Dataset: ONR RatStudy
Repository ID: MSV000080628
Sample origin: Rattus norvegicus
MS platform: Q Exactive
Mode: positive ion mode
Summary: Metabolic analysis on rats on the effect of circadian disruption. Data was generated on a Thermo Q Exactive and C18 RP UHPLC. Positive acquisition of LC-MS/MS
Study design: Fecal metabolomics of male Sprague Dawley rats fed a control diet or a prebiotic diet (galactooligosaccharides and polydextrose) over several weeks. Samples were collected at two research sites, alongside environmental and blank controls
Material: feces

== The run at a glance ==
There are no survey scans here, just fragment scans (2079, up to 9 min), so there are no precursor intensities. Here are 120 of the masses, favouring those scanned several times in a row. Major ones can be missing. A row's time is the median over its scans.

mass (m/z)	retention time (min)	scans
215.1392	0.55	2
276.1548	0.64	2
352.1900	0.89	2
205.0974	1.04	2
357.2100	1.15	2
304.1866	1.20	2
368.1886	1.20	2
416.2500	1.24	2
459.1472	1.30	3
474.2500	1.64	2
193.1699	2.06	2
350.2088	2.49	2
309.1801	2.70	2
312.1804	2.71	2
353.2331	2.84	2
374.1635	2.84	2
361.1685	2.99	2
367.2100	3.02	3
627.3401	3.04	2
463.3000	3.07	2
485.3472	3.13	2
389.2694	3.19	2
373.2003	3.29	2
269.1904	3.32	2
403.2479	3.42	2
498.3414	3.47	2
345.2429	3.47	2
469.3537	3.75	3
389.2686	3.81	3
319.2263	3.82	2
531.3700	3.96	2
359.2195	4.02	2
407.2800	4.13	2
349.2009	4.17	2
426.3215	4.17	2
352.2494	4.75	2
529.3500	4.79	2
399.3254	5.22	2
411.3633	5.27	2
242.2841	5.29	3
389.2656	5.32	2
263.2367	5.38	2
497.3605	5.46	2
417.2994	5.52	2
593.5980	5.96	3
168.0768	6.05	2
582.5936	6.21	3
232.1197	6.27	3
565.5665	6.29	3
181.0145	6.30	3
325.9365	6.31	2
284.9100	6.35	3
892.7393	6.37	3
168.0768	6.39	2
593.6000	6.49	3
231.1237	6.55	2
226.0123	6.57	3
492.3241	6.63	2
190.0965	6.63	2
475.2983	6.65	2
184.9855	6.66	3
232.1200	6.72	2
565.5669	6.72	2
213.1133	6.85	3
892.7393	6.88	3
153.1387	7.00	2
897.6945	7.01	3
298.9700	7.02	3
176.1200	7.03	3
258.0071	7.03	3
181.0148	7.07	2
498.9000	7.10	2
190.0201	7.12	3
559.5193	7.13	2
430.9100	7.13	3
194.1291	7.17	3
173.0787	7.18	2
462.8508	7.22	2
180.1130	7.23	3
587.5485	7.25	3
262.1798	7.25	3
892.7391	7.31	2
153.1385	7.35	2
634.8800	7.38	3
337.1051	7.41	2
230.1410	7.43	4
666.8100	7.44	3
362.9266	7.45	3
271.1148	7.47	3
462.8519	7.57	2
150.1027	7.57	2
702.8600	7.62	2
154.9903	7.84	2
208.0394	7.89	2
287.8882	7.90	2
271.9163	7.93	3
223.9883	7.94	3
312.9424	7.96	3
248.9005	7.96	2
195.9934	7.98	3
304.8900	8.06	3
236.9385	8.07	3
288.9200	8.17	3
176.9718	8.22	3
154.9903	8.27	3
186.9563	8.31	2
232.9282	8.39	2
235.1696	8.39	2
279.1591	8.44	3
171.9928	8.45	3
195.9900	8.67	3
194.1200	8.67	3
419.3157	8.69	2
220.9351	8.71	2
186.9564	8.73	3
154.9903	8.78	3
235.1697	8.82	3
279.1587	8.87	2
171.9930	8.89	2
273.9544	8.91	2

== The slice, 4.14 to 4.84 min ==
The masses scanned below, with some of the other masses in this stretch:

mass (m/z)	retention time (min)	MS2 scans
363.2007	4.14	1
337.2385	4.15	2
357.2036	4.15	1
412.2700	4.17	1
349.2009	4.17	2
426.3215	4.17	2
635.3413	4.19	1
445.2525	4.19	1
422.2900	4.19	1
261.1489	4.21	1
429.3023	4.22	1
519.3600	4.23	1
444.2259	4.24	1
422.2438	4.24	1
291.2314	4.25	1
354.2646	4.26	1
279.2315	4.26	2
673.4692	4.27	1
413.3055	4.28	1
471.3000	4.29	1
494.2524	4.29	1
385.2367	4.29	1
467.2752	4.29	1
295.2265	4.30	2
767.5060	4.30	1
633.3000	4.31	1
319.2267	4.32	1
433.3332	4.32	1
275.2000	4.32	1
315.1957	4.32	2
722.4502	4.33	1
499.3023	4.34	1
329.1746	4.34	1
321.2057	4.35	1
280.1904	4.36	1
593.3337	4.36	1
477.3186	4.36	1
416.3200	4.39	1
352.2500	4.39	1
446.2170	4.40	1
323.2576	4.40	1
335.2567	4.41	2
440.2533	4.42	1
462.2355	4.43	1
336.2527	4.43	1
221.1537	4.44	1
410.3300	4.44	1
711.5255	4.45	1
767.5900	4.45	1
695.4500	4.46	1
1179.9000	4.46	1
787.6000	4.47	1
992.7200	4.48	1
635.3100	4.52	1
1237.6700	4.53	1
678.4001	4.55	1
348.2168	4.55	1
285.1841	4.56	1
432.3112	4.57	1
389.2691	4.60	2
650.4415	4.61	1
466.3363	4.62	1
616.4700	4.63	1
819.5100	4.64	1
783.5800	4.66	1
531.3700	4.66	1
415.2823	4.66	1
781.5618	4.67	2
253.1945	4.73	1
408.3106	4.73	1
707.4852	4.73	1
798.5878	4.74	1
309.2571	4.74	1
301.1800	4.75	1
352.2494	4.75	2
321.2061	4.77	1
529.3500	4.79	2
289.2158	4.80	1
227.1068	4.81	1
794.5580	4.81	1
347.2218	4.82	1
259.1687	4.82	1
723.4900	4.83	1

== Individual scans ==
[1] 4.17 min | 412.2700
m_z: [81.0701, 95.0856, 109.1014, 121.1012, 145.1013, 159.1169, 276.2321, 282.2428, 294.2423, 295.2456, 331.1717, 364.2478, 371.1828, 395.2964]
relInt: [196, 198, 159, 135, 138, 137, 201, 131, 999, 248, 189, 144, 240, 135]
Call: Ion formula C22H38NO6+; adduct and structure open.
Peaks:
81.0701 = C6H9+
95.0856 = C7H11+
109.1014 = C8H13+
121.1012 = C9H13+
145.1013 = C11H13+
159.1169 = C12H15+
276.2321 = C18H30NO+
282.2428 = C17H32NO2+
294.2423 = C18H32NO2+
364.2478 = C21H34NO4+

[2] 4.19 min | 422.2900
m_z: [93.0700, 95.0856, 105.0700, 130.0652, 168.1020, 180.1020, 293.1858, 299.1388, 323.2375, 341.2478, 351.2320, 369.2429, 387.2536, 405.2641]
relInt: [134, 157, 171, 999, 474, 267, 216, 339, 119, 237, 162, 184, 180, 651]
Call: Ion formula C24H40NO5+; adduct and structure open. Class: Steroids and steroid derivatives.
Peaks:
93.0700 = C7H9+
95.0856 = C7H11+
105.0700 = C8H9+
168.1020 = C9H14NO2+
180.1020 = C10H14NO2+
323.2375 = C23H31O+
341.2478 = C23H33O2+
351.2320 = C24H31O2+
369.2429 = C24H33O3+
387.2536 = C24H35O4+
405.2641 = C24H37O5+

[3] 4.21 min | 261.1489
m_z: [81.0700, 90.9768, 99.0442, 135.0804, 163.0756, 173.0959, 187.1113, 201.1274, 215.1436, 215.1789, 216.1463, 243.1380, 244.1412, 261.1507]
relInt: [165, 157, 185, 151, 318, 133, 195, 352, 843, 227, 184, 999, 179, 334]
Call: Ion formula C16H21O3+; adduct and structure open.
Peaks:
81.0700 = C6H9+
99.0442 = C5H7O2+
135.0804 = C9H11O+
163.0756 = C10H11O2+
173.0959 = C12H13O+
187.1113 = C13H15O+
201.1274 = C14H17O+
215.1436 = C15H19O+
243.1380 = C16H19O2+
261.1507 = C16H21O3+ (precursor)

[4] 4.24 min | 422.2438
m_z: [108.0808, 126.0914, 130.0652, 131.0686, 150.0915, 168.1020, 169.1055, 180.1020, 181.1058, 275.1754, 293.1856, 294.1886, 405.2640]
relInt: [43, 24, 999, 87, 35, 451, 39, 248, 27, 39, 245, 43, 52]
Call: Likely formula C25H31N3O3 ([M+H]+, ion C25H32N3O3+).
Peaks:
108.0808 = C7H10N+
130.0652 = C9H8N+
168.1020 = C9H14NO2+
180.1020 = C10H14NO2+
293.1856 = C16H25N2O3+

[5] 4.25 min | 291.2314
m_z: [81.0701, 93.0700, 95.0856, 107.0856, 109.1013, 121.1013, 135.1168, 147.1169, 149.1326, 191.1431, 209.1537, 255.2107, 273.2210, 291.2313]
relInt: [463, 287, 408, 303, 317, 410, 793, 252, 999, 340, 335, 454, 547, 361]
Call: Ion formula C19H31O2+; adduct and structure open.
Peaks:
81.0701 = C6H9+
93.0700 = C7H9+
95.0856 = C7H11+
107.0856 = C8H11+
109.1013 = C8H13+
121.1013 = C9H13+
135.1168 = C10H15+
147.1169 = C11H15+
149.1326 = C11H17+
191.1431 = C13H19O+
209.1537 = C13H21O2+
255.2107 = C19H27+
273.2210 = C19H29O+
291.2313 = C19H31O2+ (precursor)

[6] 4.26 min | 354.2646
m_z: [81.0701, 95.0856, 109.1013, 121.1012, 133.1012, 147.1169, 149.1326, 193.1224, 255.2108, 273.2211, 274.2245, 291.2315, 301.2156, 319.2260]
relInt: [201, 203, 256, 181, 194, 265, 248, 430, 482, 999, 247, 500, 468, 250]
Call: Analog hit: 1-Naphthalenepentanoic acid, decahydro-5-(methoxycarbonyl)-beta,5,8a-trimethyl-2-methylene- | C=C1CCC2C(C)(C(=O)OC)CCCC2(C)C1CCC(C)CC(=O)O | [M+NH4]+ | delta -14.0157 | -CH2. Formula C20H32O4, [M+NH4]+. The link is tentative.
Peaks:
81.0701 = C6H9+
95.0856 = C7H11+
109.1013 = C8H13+
121.1012 = C9H13+
133.1012 = C10H13+
147.1169 = C11H15+
149.1326 = C11H17+
193.1224 = C12H17O2+
255.2108 = C19H27+
273.2211 = C19H29O+
291.2315 = C19H31O2+
301.2156 = C20H29O2+
319.2260 = C20H31O3+

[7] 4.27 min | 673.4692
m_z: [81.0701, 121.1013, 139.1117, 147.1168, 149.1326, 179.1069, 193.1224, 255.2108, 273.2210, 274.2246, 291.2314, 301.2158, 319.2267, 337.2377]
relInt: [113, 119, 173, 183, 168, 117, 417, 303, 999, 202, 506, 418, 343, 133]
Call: Comes out with scan 6, and the two masses fit one molecule, C20H32O4, as [M+NH4]+ there and [2M+H]+ here. That would make the ion C40H65O8+.
Peaks:
81.0701 = C6H9+
121.1013 = C9H13+
139.1117 = C9H15O+
147.1168 = C11H15+
149.1326 = C11H17+
179.1069 = C11H15O2+
193.1224 = C12H17O2+
255.2108 = C19H27+
273.2210 = C19H29O+
291.2314 = C19H31O2+
301.2158 = C20H29O2+
319.2267 = C20H31O3+
337.2377 = C20H33O4+

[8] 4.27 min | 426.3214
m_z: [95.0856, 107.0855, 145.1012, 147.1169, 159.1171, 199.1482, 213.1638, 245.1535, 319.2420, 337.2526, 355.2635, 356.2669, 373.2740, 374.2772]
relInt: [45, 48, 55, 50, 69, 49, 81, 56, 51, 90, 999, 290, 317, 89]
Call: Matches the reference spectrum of cholic acid. Formula C24H40O5, ion [M+NH4]+, structure CC(CCC(=O)O)C1CCC2C3C(O)CC4CC(O)CCC4(C)C3CC(O)C12C.
Peaks:
95.0856 = C7H11+
107.0855 = C8H11+
145.1012 = C11H13+
147.1169 = C11H15+
159.1171 = C12H15+
199.1482 = C15H19+
213.1638 = C16H21+
337.2526 = C24H33O+
355.2635 = C24H35O2+
373.2740 = C24H37O3+

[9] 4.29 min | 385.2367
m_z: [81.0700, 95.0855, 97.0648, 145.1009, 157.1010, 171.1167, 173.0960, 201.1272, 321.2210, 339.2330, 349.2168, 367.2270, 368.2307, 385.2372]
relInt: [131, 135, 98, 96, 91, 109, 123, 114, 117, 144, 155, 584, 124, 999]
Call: Ion formula C24H33O4+; adduct and structure open. Class: Steroids and steroid derivatives.
Peaks:
81.0700 = C6H9+
95.0855 = C7H11+
97.0648 = C6H9O+
145.1009 = C11H13+
157.1010 = C12H13+
171.1167 = C13H15+
173.0960 = C12H13O+
201.1272 = C14H17O+
321.2210 = C23H29O+
339.2330 = C23H31O2+
349.2168 = C24H29O2+
367.2270 = C24H31O3+
385.2372 = C24H33O4+ (precursor)

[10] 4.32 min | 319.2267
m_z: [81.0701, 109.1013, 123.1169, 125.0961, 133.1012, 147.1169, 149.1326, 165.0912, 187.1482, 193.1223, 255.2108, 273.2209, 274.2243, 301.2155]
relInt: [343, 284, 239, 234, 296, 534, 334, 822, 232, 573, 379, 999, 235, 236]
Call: Elutes with scan 6, and together they fit one molecule, C20H32O4, as [M+NH4]+ there and [M+H-H2O]+ here. That would make the ion C20H31O3+.
Peaks:
81.0701 = C6H9+
109.1013 = C8H13+
123.1169 = C9H15+
125.0961 = C8H13O+
133.1012 = C10H13+
147.1169 = C11H15+
149.1326 = C11H17+
165.0912 = C10H13O2+
187.1482 = C14H19+
193.1223 = C12H17O2+
255.2108 = C19H27+
273.2209 = C19H29O+
301.2155 = C20H29O2+

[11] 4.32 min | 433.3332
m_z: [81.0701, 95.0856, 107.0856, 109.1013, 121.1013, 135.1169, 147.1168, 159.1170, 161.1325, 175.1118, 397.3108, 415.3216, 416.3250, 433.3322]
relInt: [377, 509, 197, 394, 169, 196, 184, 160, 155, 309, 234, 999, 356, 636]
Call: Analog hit: cholestan-6-oxo-3,5-diol (LMST01010126) | CC(C)CCCC(C)C1CCC2C3CC(=O)C4(O)CC(O)CCC4(C)C3CCC12C | [M+H-H2O]+ | delta +31.9898 | +O2. Ion formula C27H45O4+. Likely change: two more oxygens. Treat the relationship as a lead only.
Peaks:
81.0701 = C6H9+
95.0856 = C7H11+
107.0856 = C8H11+
109.1013 = C8H13+
121.1013 = C9H13+
135.1169 = C10H15+
147.1168 = C11H15+
159.1170 = C12H15+
161.1325 = C12H17+
175.1118 = C12H15O+
397.3108 = C27H41O2+
415.3216 = C27H43O3+
433.3322 = C27H45O4+ (precursor)

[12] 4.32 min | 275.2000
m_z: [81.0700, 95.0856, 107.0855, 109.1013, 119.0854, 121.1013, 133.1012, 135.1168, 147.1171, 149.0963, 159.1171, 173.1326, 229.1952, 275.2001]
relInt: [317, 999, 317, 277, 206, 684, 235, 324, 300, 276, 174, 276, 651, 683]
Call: Ion formula C18H27O2+; adduct and structure open.
Peaks:
81.0700 = C6H9+
95.0856 = C7H11+
107.0855 = C8H11+
109.1013 = C8H13+
119.0854 = C9H11+
121.1013 = C9H13+
133.1012 = C10H13+
135.1168 = C10H15+
147.1171 = C11H15+
149.0963 = C10H13O+
159.1171 = C12H15+
173.1326 = C13H17+
229.1952 = C17H25+
275.2001 = C18H27O2+ (precursor)

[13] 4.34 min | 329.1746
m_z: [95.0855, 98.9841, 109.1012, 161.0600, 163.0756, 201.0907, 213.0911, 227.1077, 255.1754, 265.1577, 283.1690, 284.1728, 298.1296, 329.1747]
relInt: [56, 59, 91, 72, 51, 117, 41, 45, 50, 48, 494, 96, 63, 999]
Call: Ion formula C20H25O4+; adduct and structure open.
Peaks:
95.0855 = C7H11+
109.1012 = C8H13+
161.0600 = C10H9O2+
163.0756 = C10H11O2+
201.0907 = C13H13O2+
213.0911 = C14H13O2+
227.1077 = C15H15O2+
255.1754 = C18H23O+
265.1577 = C19H21O+
283.1690 = C19H23O2+
329.1747 = C20H25O4+ (precursor)

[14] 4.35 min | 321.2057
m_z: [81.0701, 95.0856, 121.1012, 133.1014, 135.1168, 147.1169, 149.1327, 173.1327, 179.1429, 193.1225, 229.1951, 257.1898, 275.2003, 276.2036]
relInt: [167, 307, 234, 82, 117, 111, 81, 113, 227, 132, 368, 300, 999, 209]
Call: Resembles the [M+H]+ spectrum of Gibberellin A12 (C=C1CC23CC1CCC2C1(C)CCCC(C)(C(=O)O)C1C3C(=O)O, m/z 333.2060); the precursor differs by -C. Likely C19H28O4, observed as [M+H]+. The formula is firmer than the structure.
Peaks:
81.0701 = C6H9+
95.0856 = C7H11+
121.1012 = C9H13+
133.1014 = C10H13+
135.1168 = C10H15+
147.1169 = C11H15+
149.1327 = C11H17+
173.1327 = C13H17+
193.1225 = C12H17O2+
229.1951 = C17H25+
257.1898 = C18H25O+
275.2003 = C18H27O2+

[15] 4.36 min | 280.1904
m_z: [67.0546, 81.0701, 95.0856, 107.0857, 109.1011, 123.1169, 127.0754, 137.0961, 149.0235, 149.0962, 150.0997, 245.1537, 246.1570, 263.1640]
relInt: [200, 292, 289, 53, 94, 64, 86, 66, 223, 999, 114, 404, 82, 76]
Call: Likely formula C16H22O3 ([M+NH4]+, ion C16H26NO3+).
Peaks:
67.0546 = C5H7+
81.0701 = C6H9+
95.0856 = C7H11+
107.0857 = C8H11+
109.1011 = C8H13+
123.1169 = C9H15+
127.0754 = C7H11O2+
137.0961 = C9H13O+
149.0235 = C8H5O3+
149.0962 = C10H13O+
245.1537 = C16H21O2+
263.1640 = C16H23O3+
Chance of each structure for C16H22O3 [M+NH4]+:
0.09 CC(=CCc1c(O)cc(C)c(C)c1C)CCC(=O)O
0.07 Cc1cc(C)c2c(c1C)OC(C)(CCC(=O)O)CC2 (in silico)
0.84 other

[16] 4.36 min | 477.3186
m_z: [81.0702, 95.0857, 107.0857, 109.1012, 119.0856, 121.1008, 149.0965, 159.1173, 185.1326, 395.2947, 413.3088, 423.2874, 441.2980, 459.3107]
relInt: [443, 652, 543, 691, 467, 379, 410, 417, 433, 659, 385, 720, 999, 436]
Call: Ion formula C28H45O6+; adduct and structure open.
Peaks:
81.0702 = C6H9+
95.0857 = C7H11+
107.0857 = C8H11+
109.1012 = C8H13+
119.0856 = C9H11+
121.1008 = C9H13+
149.0965 = C10H13O+
159.1173 = C12H15+
185.1326 = C14H17+
395.2947 = C27H39O2+
423.2874 = C28H39O3+
441.2980 = C28H41O4+
459.3107 = C28H43O5+

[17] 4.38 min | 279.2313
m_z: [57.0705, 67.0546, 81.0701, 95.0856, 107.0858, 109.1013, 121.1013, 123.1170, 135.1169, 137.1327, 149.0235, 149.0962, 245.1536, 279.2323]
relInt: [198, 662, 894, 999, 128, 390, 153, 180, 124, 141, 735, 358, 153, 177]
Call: Ion formula C18H31O2+; adduct and structure open. Class: Fatty Acyls.
Peaks:
57.0705 = C4H9+
67.0546 = C5H7+
81.0701 = C6H9+
95.0856 = C7H11+
107.0858 = C8H11+
109.1013 = C8H13+
121.1013 = C9H13+
123.1170 = C9H15+
135.1169 = C10H15+
137.1327 = C10H17+
149.0962 = C10H13O+
279.2323 = C18H31O2+ (precursor)

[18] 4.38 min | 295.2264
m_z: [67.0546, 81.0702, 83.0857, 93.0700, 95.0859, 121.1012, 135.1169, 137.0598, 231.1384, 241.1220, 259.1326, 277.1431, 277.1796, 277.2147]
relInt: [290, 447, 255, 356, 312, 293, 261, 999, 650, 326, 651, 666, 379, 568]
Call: Ion formula C18H31O3+; adduct and structure open.
Peaks:
67.0546 = C5H7+
81.0702 = C6H9+
83.0857 = C6H11+
93.0700 = C7H9+
95.0859 = C7H11+
121.1012 = C9H13+
135.1169 = C10H15+
137.0598 = C8H9O2+
277.2147 = C18H29O2+

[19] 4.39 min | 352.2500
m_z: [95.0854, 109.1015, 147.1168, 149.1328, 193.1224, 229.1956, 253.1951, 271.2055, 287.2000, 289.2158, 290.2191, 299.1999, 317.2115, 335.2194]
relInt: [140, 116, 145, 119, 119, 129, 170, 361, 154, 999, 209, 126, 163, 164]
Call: Likely formula C20H30O4 ([M+NH4]+, ion C20H34NO4+).
Peaks:
95.0854 = C7H11+
109.1015 = C8H13+
147.1168 = C11H15+
149.1328 = C11H17+
193.1224 = C12H17O2+
229.1956 = C17H25+
253.1951 = C19H25+
271.2055 = C19H27O+
287.2000 = C19H27O2+
289.2158 = C19H29O2+
299.1999 = C20H27O2+
317.2115 = C20H29O3+

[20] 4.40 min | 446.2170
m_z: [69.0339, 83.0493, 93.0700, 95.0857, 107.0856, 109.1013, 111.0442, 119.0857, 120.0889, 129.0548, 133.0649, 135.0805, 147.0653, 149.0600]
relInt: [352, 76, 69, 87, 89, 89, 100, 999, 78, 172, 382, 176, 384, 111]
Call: By mass alone: 119.0857 C9H11+, 109.1013 C8H13+, 107.0856 C8H11+, 95.0857 C7H11+, 93.0700 C7H9+, 69.0339 C4H5O+. Candidate ion formulas, none certain: C24H32NO7+ 0.41.

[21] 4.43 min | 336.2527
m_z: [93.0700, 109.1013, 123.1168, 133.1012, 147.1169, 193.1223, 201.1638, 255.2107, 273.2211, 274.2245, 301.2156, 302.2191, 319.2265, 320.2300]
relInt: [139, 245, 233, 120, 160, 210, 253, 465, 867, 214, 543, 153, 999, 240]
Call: Ion formula C20H34NO3+; adduct and structure open. Class: Prenol lipids.
Peaks:
93.0700 = C7H9+
109.1013 = C8H13+
123.1168 = C9H15+
133.1012 = C10H13+
147.1169 = C11H15+
193.1223 = C12H17O2+
201.1638 = C15H21+
255.2107 = C19H27+
273.2211 = C19H29O+
301.2156 = C20H29O2+
319.2265 = C20H31O3+

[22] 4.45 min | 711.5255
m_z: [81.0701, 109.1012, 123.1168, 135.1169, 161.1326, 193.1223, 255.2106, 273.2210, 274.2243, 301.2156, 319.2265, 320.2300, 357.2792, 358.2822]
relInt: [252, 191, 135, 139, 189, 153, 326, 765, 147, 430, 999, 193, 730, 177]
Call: By mass alone: 161.1326 C12H17+, 135.1169 C10H15+, 123.1168 C9H15+, 109.1012 C8H13+, 81.0701 C6H9+.

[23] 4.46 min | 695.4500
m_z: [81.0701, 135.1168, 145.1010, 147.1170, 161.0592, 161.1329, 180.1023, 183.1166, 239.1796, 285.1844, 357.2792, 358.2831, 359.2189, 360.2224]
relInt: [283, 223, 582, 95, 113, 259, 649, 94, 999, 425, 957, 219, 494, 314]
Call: By mass alone: 161.1329 C12H17+, 147.1170 C11H15+, 145.1010 C11H13+, 135.1168 C10H15+, 81.0701 C6H9+.

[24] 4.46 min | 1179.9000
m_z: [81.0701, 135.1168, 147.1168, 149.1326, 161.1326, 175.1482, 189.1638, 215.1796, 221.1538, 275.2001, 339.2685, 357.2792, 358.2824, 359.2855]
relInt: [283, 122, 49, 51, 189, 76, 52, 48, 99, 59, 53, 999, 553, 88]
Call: By mass alone: 161.1326 C12H17+, 149.1326 C11H17+, 135.1168 C10H15+, 81.0701 C6H9+.

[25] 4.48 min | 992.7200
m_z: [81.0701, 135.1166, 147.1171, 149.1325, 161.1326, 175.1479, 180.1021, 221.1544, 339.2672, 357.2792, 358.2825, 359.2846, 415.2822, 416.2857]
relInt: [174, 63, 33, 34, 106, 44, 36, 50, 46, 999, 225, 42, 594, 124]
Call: By mass alone: 161.1326 C12H17+, 135.1166 C10H15+, 81.0701 C6H9+.

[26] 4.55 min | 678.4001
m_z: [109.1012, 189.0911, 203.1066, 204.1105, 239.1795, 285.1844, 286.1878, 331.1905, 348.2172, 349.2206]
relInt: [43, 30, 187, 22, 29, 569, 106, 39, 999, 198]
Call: Ion formula C40H56NO8+; adduct and structure open. Another ion of the same compound would help confirm this.
Peaks:
109.1012 = C8H13+
203.1066 = C13H15O2+
285.1844 = C19H25O2+
348.2172 = C20H30NO4+

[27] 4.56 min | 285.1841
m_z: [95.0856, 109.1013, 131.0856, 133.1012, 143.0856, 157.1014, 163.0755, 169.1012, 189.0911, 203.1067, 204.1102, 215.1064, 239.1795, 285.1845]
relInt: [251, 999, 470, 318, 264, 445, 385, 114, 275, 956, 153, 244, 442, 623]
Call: Ion formula C19H25O2+; adduct and structure open.
Peaks:
95.0856 = C7H11+
109.1013 = C8H13+
131.0856 = C10H11+
133.1012 = C10H13+
143.0856 = C11H11+
157.1014 = C12H13+
163.0755 = C10H11O2+
169.1012 = C13H13+
189.0911 = C12H13O2+
203.1067 = C13H15O2+
215.1064 = C14H15O2+
239.1795 = C18H23+
285.1845 = C19H25O2+ (precursor)

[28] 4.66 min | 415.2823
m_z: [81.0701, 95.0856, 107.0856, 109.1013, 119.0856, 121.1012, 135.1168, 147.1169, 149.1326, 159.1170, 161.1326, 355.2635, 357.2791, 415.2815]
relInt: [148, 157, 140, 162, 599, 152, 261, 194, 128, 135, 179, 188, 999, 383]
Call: Formula C24H40O4, ion [M+Na]+. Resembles ChenoDeoxyCholic acid (C12C(O)CC3CC(O)CCC3(C)C1CCC1(C)C(C(C)CCC(=O)O)CCC21) but not peak for peak; possibly an isomer. Alternative with the same formula: CC(CCC(=O)O)C1CCC2C3CCC4C(O)C(O)CCC4(C)C3CCC12C.
Peaks:
95.0856 = C7H11+
107.0856 = C8H11+
109.1013 = C8H13+
119.0856 = C9H11+
121.1012 = C9H13+
135.1168 = C10H15+
147.1169 = C11H15+
149.1326 = C11H17+
159.1170 = C12H15+
161.1326 = C12H17+
357.2791 = C24H37O2+
415.2815 = C24H40NaO4+ (precursor)

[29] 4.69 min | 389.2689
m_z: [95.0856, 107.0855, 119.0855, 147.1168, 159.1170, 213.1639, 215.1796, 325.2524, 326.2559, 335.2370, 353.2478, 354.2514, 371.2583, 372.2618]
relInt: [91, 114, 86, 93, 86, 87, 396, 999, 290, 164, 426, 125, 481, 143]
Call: [M+H]+ of C24H36O4; a weak lead is 3,12-Diketocholanic acid, CC(CCC(=O)O)C1CCC2C3CCC4CC(=O)CCC4(C)C3CC(=O)C12C or something close to it. Class: Steroids and steroid derivatives.
Peaks:
95.0856 = C7H11+
107.0855 = C8H11+
119.0855 = C9H11+
147.1168 = C11H15+
159.1170 = C12H15+
213.1639 = C16H21+
215.1796 = C16H23+
325.2524 = C23H33O+
335.2370 = C24H31O+
353.2478 = C24H33O2+
371.2583 = C24H35O3+
Chance of each structure for C24H36O4 [M+H]+:
0.40 3,12-Diketocholanic acid, CC(CCC(=O)O)C1CCC2C3CCC4CC(=O)CCC4(C)C3CC(=O)C12C
0.04 7,12-Dioxo-5beta-cholan-24-oic acid, CC(CCC(=O)O)C1CCC2C3C(=O)CC4CCCCC4(C)C3CC(=O)C12C
0.56 other

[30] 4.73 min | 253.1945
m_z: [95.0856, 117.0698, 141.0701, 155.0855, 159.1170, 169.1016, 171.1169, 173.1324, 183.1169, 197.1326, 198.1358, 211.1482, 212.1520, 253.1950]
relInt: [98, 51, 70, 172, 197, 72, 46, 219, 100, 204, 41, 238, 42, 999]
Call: Ion formula C19H25+; adduct and structure open.
Peaks:
95.0856 = C7H11+
117.0698 = C9H9+
141.0701 = C11H9+
155.0855 = C12H11+
159.1170 = C12H15+
169.1016 = C13H13+
171.1169 = C13H15+
173.1324 = C13H17+
183.1169 = C14H15+
197.1326 = C15H17+
211.1482 = C16H19+
253.1950 = C19H25+ (precursor)

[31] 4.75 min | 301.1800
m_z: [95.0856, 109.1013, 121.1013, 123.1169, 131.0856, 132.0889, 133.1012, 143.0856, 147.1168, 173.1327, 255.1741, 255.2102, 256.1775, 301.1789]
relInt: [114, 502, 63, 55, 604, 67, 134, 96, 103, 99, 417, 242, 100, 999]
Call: Likely formula C19H24O3 ([M+H]+, ion C19H25O3+). Class: Prenol lipids.
Peaks:
95.0856 = C7H11+
109.1013 = C8H13+
121.1013 = C9H13+
123.1169 = C9H15+
131.0856 = C10H11+
133.1012 = C10H13+
143.0856 = C11H11+
147.1168 = C11H15+
173.1327 = C13H17+
255.1741 = C18H23O+
301.1789 = C19H25O3+ (precursor)
Chance of each structure for C19H24O3 [M+H]+:
0.49 Angustanoic acid G, CC(=O)c1ccc2c(c1)CCC1C(C)(C(=O)O)CCCC21C
0.51 other

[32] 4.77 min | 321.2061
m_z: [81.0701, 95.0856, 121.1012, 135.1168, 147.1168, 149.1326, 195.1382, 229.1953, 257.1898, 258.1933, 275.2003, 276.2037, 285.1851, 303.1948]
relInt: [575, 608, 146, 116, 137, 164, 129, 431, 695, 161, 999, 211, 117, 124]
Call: Likely formula C19H28O4 ([M+H]+, ion C19H29O4+).
Peaks:
81.0701 = C6H9+
95.0856 = C7H11+
121.1012 = C9H13+
135.1168 = C10H15+
147.1168 = C11H15+
149.1326 = C11H17+
195.1382 = C12H19O2+
229.1953 = C17H25+
257.1898 = C18H25O+
275.2003 = C18H27O2+
285.1851 = C19H25O2+
303.1948 = C19H27O3+

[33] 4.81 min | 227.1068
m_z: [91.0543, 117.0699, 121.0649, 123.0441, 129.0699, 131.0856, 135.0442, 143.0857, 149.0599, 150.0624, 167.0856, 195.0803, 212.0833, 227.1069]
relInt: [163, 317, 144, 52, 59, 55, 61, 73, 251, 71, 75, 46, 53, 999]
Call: Ion formula C15H15O2+; adduct and structure open.
Peaks:
91.0543 = C7H7+
117.0699 = C9H9+
121.0649 = C8H9O+
123.0441 = C7H7O2+
129.0699 = C10H9+
131.0856 = C10H11+
135.0442 = C8H7O2+
143.0857 = C11H11+
149.0599 = C9H9O2+
167.0856 = C13H11+
195.0803 = C14H11O+
212.0833 = C14H12O2+•
227.1069 = C15H15O2+ (precursor)

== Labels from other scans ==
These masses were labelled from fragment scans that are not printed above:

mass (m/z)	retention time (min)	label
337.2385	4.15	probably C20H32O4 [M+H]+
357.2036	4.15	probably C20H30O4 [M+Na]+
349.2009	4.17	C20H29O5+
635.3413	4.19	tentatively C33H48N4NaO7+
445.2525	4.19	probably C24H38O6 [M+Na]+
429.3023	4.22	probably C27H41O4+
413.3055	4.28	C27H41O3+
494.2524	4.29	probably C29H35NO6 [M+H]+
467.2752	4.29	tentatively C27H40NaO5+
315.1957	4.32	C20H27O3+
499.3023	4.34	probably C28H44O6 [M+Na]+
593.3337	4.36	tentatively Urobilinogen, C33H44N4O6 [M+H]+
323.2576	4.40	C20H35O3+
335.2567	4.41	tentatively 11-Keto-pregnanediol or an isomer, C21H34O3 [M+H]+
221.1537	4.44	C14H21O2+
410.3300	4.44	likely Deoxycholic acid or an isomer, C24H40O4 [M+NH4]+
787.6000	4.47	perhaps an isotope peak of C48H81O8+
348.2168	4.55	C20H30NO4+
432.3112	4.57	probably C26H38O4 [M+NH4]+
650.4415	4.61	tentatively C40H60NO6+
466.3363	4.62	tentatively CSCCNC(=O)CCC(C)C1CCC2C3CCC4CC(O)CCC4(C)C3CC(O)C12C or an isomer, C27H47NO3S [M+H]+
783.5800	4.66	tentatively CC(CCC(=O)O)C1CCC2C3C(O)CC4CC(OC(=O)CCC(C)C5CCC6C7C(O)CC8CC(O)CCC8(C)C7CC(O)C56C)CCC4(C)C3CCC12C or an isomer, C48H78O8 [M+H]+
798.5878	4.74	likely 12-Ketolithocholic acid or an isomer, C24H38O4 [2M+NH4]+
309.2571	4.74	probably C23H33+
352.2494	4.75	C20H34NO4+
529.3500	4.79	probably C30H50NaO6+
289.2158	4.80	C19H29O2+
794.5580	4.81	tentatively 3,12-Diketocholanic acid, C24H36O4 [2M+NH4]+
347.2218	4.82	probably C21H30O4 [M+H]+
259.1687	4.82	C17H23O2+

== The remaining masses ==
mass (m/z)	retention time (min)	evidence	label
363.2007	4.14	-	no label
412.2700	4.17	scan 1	C22H38NO6+
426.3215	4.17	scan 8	putatively cholic acid, C24H40O5 [M+NH4]+
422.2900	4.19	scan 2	C24H40NO5+
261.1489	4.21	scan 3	C16H21O3+
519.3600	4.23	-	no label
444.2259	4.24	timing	probably [M+Na]+ of the molecule that gives 422.2438 (C25H31N3O3)
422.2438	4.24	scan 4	probably C25H31N3O3 [M+H]+
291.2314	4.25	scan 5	C19H31O2+
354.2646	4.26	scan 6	probably C20H32O4 [M+NH4]+
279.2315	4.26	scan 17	C18H31O2+
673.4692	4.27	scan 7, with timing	probably [2M+H]+ of the molecule that gives 354.2646 (C20H32O4)
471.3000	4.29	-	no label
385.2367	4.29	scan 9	C24H33O4+
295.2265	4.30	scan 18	C18H31O3+
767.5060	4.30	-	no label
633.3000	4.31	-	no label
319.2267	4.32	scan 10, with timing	probably [M+H-H2O]+ of the molecule that gives 354.2646 (C20H32O4)
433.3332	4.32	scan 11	C27H45O4+
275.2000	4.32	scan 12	C18H27O2+
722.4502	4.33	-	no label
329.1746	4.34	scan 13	C20H25O4+
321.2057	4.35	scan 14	probably C19H28O4 [M+H]+
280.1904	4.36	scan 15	probably C16H22O3 [M+NH4]+
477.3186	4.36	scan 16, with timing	probably [M+H]+ of the molecule that gives 499.3023 (C28H44O6)
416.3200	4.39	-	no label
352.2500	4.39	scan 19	probably C20H30O4 [M+NH4]+
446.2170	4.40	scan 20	no label
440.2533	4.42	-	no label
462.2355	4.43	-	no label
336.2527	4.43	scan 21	C20H34NO3+
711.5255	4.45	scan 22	no label
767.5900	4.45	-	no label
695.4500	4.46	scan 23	no label
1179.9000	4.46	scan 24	no label
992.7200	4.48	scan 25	no label
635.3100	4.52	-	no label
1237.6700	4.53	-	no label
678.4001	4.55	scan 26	probably C40H56NO8+
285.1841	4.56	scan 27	C19H25O2+
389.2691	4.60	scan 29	tentatively 3,12-Diketocholanic acid or an isomer, C24H36O4 [M+H]+
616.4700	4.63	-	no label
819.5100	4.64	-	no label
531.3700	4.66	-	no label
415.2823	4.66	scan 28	tentatively ChenoDeoxyCholic acid or an isomer, C24H40O4 [M+Na]+
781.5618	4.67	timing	probably [2M+H]+ of the molecule that gives 798.5878 (likely 12-Ketolithocholic acid or an isomer)
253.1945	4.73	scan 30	C19H25+
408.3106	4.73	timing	probably [M+NH4]+ of the molecule that gives 798.5878 (likely 12-Ketolithocholic acid or an isomer)
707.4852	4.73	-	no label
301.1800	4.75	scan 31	probably C19H24O3 [M+H]+
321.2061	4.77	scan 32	probably C19H28O4 [M+H]+
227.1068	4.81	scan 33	C15H15O2+
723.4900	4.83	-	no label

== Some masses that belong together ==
- At 4.24 min, 2 masses probably come from one molecule, C25H31N3O3: 422.2438 [M+H]+ and 444.2259 [M+Na]+.
- At 4.26 min, 3 masses probably come from one molecule, C20H32O4: 354.2646 [M+NH4]+, 319.2267 [M+H-H2O]+ and 673.4692 [2M+H]+.
- At 4.34 min, 2 masses probably come from one molecule, C28H44O6: 499.3023 [M+Na]+ and 477.3186 [M+H]+.
- At 4.74 min, 3 masses probably come from one molecule, likely 12-Ketolithocholic acid or an isomer (C24H38O4): 798.5878 [2M+NH4]+, 408.3106 [M+NH4]+ and 781.5618 [2M+H]+.